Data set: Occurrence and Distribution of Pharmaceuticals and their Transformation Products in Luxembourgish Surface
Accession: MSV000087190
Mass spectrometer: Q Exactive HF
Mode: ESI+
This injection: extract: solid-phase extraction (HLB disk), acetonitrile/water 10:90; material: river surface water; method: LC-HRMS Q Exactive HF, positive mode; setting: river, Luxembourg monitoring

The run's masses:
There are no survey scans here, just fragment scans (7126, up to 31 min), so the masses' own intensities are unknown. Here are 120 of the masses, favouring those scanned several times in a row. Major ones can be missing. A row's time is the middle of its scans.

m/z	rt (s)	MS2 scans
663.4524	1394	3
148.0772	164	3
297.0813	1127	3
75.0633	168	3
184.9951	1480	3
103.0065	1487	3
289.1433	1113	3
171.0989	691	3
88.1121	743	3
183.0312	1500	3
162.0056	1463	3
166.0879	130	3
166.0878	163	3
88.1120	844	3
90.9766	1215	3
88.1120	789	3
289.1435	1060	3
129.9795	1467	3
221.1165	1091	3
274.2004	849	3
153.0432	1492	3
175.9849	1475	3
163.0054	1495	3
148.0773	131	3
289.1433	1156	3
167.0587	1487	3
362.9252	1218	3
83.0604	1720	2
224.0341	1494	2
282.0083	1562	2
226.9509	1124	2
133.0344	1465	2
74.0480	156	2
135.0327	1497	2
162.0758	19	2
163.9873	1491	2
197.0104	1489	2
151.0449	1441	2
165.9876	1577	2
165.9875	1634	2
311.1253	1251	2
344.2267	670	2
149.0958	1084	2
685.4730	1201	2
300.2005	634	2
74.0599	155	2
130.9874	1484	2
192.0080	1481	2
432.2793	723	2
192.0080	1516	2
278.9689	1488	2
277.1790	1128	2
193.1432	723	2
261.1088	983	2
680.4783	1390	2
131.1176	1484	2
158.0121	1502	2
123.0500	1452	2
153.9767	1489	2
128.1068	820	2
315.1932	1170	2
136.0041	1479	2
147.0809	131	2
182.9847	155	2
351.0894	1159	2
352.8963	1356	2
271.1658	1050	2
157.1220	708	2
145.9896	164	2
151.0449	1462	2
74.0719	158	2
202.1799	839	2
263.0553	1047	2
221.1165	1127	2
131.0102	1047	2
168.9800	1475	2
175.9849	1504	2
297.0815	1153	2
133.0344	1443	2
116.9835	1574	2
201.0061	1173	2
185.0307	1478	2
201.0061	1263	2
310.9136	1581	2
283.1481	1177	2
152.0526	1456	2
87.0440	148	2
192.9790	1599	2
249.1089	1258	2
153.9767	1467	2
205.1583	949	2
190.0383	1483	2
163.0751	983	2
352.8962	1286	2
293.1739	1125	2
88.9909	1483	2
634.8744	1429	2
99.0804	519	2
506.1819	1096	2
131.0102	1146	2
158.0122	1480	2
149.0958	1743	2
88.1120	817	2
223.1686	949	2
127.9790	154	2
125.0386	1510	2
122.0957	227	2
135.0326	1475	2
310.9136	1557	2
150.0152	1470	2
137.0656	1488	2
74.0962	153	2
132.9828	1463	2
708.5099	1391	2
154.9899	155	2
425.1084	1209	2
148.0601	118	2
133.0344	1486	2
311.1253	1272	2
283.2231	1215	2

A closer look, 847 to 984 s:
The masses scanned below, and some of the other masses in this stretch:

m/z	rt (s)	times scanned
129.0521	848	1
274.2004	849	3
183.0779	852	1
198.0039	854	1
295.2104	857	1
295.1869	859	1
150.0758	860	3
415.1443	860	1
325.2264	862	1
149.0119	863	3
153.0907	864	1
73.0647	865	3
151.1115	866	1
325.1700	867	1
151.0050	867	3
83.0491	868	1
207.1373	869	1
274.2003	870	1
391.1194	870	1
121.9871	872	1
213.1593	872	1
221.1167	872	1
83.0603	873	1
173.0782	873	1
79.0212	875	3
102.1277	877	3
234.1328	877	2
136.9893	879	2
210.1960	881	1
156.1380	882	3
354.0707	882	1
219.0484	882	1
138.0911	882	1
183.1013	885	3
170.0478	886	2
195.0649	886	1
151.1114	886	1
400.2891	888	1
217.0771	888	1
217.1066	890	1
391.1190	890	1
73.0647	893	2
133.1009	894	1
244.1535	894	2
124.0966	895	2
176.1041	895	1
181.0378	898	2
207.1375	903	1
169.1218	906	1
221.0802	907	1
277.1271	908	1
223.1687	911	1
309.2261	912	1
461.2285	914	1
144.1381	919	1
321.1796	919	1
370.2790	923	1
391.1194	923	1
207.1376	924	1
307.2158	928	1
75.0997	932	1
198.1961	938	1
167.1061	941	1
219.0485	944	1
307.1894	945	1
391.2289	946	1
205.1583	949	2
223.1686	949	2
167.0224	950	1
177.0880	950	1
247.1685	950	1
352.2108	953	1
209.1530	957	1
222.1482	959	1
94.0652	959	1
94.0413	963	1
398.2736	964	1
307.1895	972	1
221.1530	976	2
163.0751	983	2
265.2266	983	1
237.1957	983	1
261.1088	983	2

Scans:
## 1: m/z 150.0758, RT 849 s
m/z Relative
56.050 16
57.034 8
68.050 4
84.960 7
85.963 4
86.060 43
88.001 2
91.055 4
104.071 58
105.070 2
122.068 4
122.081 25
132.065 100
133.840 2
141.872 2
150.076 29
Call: C5H12NO4+; most likely C5H11NO4 as [M+H]+. No structure assigned.
Possible structures for C5H11NO4 [M+H]+ (probability): N-[1,3-dihydroxy-2-(hydroxymethyl)propan-2-yl]formamide, O=CNC(CO)(CO)CO (48%); N-(2,3,4-trihydroxybutyl)formamide, O=CNCC(O)C(O)CO (10%); not listed (42%)

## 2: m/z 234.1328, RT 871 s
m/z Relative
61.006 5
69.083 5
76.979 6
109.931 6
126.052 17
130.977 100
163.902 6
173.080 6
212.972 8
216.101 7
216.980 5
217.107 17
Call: Tentative composition C10H20NO5+. This ion alone may not settle the call.

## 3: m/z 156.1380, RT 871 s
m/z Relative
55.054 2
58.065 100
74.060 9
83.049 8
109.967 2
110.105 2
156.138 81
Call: [M+H]+ of C9H17NO; probably Triacetonamine, CC1(C)CC(=O)CC(C)(C)N1 or a near isomer.
Possible structures for C9H17NO [M+H]+ (probability): Triacetonamine, CC1(C)CC(=O)CC(C)(C)N1 (46%); not listed (54%)

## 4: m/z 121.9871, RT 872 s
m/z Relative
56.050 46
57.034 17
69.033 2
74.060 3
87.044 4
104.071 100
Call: No annotation.

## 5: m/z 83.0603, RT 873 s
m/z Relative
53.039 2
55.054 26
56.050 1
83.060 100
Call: C4H7N2+; most likely C4H6N2 as [M+H]+. No structure assigned.

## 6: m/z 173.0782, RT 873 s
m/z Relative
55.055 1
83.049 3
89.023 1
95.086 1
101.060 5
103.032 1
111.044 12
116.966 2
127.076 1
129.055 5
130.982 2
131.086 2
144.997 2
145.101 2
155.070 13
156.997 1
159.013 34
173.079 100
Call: Unassigned.

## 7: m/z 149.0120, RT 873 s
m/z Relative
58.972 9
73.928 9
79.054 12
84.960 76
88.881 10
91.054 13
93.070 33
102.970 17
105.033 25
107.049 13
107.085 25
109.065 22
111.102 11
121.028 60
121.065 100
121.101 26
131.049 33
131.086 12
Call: Precursor loses C2H6O to 102.970.

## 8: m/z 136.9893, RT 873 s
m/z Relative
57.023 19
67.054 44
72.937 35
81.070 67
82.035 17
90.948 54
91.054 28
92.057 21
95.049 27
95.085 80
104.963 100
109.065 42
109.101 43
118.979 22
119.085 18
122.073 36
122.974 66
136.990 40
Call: Probably not a sample metabolite as such: iron adduct ion, FeC2H9O3+.

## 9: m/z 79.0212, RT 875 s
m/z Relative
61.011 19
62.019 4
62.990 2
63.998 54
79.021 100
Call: Best structure, with high confidence: Dimethyl sulfoxide, C[S+](C)[O-] (C2H6OS, [M+H]+).
Possible structures for C2H6OS [M+H]+ (probability): Dimethyl sulfoxide, C[S+](C)[O-] (90%); not listed (10%)

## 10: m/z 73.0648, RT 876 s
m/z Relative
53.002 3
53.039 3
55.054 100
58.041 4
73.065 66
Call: C4H9O+; most likely C4H8O as [M+H]+. No structure assigned.
Possible structures for C4H8O [M+H]+ (probability): Butanone, CCC(C)=O (47%); 2-methylpropanal, CC(C)C=O (11%); not listed (42%)

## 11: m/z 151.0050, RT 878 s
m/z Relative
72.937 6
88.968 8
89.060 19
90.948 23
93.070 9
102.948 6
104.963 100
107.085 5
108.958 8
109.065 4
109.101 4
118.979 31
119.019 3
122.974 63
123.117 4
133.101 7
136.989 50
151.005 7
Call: Likely inorganic or metal-containing ion.

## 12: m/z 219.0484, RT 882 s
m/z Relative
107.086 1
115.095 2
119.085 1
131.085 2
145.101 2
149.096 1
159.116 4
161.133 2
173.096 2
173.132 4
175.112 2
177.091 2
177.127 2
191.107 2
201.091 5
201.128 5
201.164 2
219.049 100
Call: Tentative composition C12H11O2S+. The call may need more than this one scan.

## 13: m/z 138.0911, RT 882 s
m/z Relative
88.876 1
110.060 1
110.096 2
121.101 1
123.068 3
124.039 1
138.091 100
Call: Assigned ions: 110.096 C7H12N+, 110.060 C6H8NO+. [M+H]+ of C8H11NO; best candidate, uncertain: 2-Ethyl-3-hydroxy-6-methylpyridine, CCc1nc(C)ccc1O.
Possible structures for C8H11NO [M+H]+ (probability): 2-Ethyl-3-hydroxy-6-methylpyridine, CCc1nc(C)ccc1O (61%); 5-methyl-2,3,6,7-tetrahydrofuro[2,3-b]pyridine, CC1=CC2=C(NC1)OCC2 (7%); 2,3,5-trimethyl-3H-pyridin-4-one, CC1=CN=C(C)C(C)C1=O (6%); not listed (26%)

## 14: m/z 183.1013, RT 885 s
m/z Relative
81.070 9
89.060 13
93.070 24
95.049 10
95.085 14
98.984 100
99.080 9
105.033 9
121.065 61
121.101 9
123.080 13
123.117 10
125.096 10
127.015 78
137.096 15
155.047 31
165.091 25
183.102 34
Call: Assigned ions: 165.091 C10H13O2+, 121.065 C8H9O+. C10H15O3+; most likely C10H14O3 as [M+H]+. No structure assigned.

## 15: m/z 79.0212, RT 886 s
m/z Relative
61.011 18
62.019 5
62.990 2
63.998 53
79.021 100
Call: Best structure, with high confidence: Dimethyl sulfoxide, C[S+](C)[O-] (C2H6OS, [M+H]+).
Possible structures for C2H6OS [M+H]+ (probability): Dimethyl sulfoxide, C[S+](C)[O-] (90%); not listed (10%)

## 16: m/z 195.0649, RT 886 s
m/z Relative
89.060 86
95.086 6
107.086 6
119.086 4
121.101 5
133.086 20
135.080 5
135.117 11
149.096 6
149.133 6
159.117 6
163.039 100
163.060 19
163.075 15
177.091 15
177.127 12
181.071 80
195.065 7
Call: C10H11O4+; most likely C10H10O4 as [M+H]+. No structure assigned.

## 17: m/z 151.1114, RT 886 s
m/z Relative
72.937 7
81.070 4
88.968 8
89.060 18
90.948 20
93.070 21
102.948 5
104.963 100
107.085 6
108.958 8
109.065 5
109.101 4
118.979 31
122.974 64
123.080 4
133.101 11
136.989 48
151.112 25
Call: Tentative composition C10H15O+. Much of the strong signal is not assigned to this ion.

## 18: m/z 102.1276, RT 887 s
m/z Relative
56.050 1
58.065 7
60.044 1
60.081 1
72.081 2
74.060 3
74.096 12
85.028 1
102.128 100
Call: Assigned product ions: 74.096 C4H12N+, 72.081 C4H10N+, 58.065 C3H8N+. Likely Triethylamine, CCN(CC)CC (C6H15N, [M+H]+).
Possible structures for C6H15N [M+H]+ (probability): Triethylamine, CCN(CC)CC (76%); not listed (24%)

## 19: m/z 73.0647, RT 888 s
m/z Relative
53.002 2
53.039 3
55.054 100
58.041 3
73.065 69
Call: C4H9O+; most likely C4H8O as [M+H]+. No structure assigned. Class: Organooxygen compounds.
Possible structures for C4H8O [M+H]+ (probability): Butanone, CCC(C)=O (47%); 2-methylpropanal, CC(C)C=O (11%); not listed (42%)

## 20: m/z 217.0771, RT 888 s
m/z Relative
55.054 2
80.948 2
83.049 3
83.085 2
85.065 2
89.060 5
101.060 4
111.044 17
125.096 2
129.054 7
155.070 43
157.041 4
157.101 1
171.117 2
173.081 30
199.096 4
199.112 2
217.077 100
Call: Tentative composition C13H14OP+. This scan alone may not settle the call.

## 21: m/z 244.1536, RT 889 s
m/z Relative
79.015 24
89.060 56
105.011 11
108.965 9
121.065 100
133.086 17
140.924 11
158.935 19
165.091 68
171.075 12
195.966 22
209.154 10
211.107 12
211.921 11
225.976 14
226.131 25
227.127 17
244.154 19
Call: [M+NH4]+ of C12H18O4; best candidate, uncertain: 2-[2-(2-phenoxyethoxy)ethoxy]ethanol, OCCOCCOCCOc1ccccc1. This scan alone may not settle the call.
Possible structures for C12H18O4 [M+NH4]+ (probability): 2-[2-(2-phenoxyethoxy)ethoxy]ethanol, OCCOCCOCCOc1ccccc1 (70%); not listed (30%)

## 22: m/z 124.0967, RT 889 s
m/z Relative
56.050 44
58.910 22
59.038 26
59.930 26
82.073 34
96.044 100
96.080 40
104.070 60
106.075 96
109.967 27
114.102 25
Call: Tentative composition C4H14NO3+. This scan alone may not settle the call.

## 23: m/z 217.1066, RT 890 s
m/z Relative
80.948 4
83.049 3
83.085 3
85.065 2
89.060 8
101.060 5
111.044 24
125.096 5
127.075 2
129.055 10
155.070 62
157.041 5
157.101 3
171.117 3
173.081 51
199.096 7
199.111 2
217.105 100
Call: Assigned product ions: 173.081 C8H13O4+, 155.070 C8H11O3+, 129.055 C6H9O3+, 111.044 C6H7O2+. Tentatively Lactone G (AA-DEG), O=C1CCCCC(=O)OCCOCCO1 or a related isomer (C10H16O5, [M+H]+).
Possible structures for C10H16O5 [M+H]+ (probability): Lactone G (AA-DEG), O=C1CCCCC(=O)OCCOCCO1 (46%); not listed (54%)

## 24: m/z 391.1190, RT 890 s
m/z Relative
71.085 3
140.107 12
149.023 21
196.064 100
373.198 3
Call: Possibly a dimer of the ion at 196.064. Candidate ion formulas, none certain: C24H15N4O2+, score 0.17.

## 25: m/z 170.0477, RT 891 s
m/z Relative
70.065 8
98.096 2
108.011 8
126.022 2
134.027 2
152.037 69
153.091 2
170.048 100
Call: [M+H]+ of C4H11NO4S; best candidate, uncertain: 2-(2-hydroxyethylamino)ethanesulfonic acid, O=S(=O)(O)CCNCCO. Class: Organic sulfonic acids and derivatives.
Possible structures for C4H11NO4S [M+H]+ (probability): 2-(2-hydroxyethylamino)ethanesulfonic acid, O=S(=O)(O)CCNCCO (58%); not listed (42%)

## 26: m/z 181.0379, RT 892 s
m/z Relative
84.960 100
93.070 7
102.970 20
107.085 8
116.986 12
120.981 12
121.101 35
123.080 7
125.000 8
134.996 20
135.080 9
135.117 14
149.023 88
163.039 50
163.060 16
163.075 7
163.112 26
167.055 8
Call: Probably not a sample metabolite as such: calcium adduct ion, CaC4H13O5+.

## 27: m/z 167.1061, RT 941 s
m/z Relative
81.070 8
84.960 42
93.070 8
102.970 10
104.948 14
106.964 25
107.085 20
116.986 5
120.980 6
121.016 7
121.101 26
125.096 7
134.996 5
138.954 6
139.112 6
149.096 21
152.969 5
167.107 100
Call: The ion is C10H15O2+. This scan alone may not settle the call.

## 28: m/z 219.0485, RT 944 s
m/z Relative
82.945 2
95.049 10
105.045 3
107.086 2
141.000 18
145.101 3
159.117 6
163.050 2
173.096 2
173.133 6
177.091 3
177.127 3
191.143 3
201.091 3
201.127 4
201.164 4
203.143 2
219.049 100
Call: Assigned product ions: 141.000 C6H5O2S+, 95.049 C6H7O+. Likely Diphenylsulfone, O=S(=O)(c1ccccc1)c1ccccc1 (C12H10O2S, [M+H]+).

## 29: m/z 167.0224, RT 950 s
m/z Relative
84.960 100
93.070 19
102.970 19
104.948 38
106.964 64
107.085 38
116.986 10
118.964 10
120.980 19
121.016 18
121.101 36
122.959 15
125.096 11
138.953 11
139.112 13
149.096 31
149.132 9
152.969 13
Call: Likely inorganic or metal-containing ion.

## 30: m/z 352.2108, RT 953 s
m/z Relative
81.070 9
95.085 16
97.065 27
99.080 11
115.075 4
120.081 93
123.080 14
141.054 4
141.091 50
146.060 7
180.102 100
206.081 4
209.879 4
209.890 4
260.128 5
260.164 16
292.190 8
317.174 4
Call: Candidate ion formulas, none certain: C19H30NO5+, score 0.40. Fragments with one fitting formula: 120.081 C8H10N+, 95.085 C7H11+, 81.070 C6H9+. Commonly read as 120.081 (phenylalanine immonium), though other structures fit.

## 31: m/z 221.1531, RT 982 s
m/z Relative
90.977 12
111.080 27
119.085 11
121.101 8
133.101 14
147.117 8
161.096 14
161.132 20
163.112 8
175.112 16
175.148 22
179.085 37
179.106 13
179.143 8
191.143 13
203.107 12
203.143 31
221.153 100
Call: Fragments: 203.143 C14H19O+, 175.148 C13H19+, 111.080 C7H11O+. The ion is C14H21O2+.

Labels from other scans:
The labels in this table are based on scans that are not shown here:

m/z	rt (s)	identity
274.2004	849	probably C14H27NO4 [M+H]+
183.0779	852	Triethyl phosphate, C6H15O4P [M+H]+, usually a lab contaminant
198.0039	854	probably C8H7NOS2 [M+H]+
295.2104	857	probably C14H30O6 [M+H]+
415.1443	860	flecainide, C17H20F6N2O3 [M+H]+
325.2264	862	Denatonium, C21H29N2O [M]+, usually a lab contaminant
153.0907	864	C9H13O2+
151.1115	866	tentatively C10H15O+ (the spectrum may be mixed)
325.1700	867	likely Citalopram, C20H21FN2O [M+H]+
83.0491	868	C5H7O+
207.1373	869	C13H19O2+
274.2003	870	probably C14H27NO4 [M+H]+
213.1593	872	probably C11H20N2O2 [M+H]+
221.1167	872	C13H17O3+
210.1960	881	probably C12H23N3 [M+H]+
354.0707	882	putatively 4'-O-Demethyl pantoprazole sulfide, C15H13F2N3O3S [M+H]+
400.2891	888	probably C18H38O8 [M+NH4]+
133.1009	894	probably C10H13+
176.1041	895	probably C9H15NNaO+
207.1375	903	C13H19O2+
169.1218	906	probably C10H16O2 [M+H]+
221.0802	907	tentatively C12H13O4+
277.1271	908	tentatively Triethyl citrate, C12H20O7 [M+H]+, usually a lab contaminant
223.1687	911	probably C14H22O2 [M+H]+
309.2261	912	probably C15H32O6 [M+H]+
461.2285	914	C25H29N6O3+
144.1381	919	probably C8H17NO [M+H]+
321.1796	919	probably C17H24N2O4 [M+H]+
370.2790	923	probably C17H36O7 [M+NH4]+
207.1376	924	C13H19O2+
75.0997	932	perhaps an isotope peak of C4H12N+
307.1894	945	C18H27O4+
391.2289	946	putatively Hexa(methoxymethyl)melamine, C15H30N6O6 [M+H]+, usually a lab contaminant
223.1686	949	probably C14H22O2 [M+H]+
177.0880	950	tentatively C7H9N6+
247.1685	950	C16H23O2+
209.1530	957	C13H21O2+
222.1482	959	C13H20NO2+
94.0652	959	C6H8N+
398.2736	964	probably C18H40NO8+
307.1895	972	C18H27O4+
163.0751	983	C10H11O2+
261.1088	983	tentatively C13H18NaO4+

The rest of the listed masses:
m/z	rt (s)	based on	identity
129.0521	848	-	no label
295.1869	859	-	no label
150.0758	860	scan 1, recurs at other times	probably C5H11NO4 [M+H]+ (perhaps background, or a peak's tail)
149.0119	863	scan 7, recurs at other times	no label (perhaps background, or a peak's tail)
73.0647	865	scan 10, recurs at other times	probably C4H8O [M+H]+ (perhaps background, or a peak's tail)
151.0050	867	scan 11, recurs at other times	probably an inorganic or metal-containing ion (perhaps background, or a peak's tail)
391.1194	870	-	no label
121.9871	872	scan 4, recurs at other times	no label (perhaps background, or a peak's tail)
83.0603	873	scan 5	probably C4H6N2 [M+H]+
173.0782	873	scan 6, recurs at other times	no label (perhaps background, or a peak's tail)
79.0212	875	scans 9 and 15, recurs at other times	Dimethyl sulfoxide, C2H6OS [M+H]+, usually a lab contaminant (perhaps background, or a peak's tail)
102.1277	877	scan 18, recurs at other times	likely Triethylamine, C6H15N [M+H]+, usually a lab contaminant (perhaps background, or a peak's tail)
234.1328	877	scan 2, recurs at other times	tentatively C10H20NO5+ (perhaps background, or a peak's tail)
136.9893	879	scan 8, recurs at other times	probably an iron adduct ion (perhaps background, or a peak's tail)
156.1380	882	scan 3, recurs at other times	likely Triacetonamine or an isomer, C9H17NO [M+H]+, usually a lab contaminant (perhaps background, or a peak's tail)
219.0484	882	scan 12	tentatively C12H11O2S+
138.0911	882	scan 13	tentatively 2-Ethyl-3-hydroxy-6-methylpyridine, C8H11NO [M+H]+
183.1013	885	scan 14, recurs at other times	probably C10H14O3 [M+H]+ (perhaps background, or a peak's tail)
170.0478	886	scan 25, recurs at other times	tentatively 2-(2-hydroxyethylamino)ethanesulfonic acid, C4H11NO4S [M+H]+ (perhaps background, or a peak's tail)
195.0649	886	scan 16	probably C10H10O4 [M+H]+
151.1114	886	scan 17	tentatively C10H15O+ (the spectrum may be mixed)
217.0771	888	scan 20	tentatively C13H14OP+
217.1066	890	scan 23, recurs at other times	tentatively Lactone G (AA-DEG) or an isomer, C10H16O5 [M+H]+, usually a lab contaminant (perhaps background, or a peak's tail)
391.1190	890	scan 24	no label
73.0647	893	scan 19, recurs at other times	probably C4H8O [M+H]+ (perhaps background, or a peak's tail)
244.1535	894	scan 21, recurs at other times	tentatively 2-[2-(2-phenoxyethoxy)ethoxy]ethanol, C12H18O4 [M+NH4]+, usually a lab contaminant (perhaps background, or a peak's tail)
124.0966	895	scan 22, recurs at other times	tentatively C4H14NO3+ (perhaps background, or a peak's tail)
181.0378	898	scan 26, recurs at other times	probably a calcium adduct ion (perhaps background, or a peak's tail)
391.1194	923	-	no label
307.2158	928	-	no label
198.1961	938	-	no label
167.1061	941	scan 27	probably C10H15O2+
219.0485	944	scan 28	likely Diphenylsulfone, C12H10O2S [M+H]+, usually a lab contaminant
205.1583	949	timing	probably [M+H-H2O]+ of the molecule that gives 223.1686 (C14H22O2)
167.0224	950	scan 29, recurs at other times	probably an inorganic or metal-containing ion (perhaps background, or a peak's tail)
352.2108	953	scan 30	no label
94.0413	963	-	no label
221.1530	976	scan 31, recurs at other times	C14H21O2+ (perhaps background, or a peak's tail)
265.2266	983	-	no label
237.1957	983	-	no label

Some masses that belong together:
- At 949 s, 2 masses probably come from one molecule, C14H22O2: 223.1686 [M+H]+ and 205.1583 [M+H-H2O]+.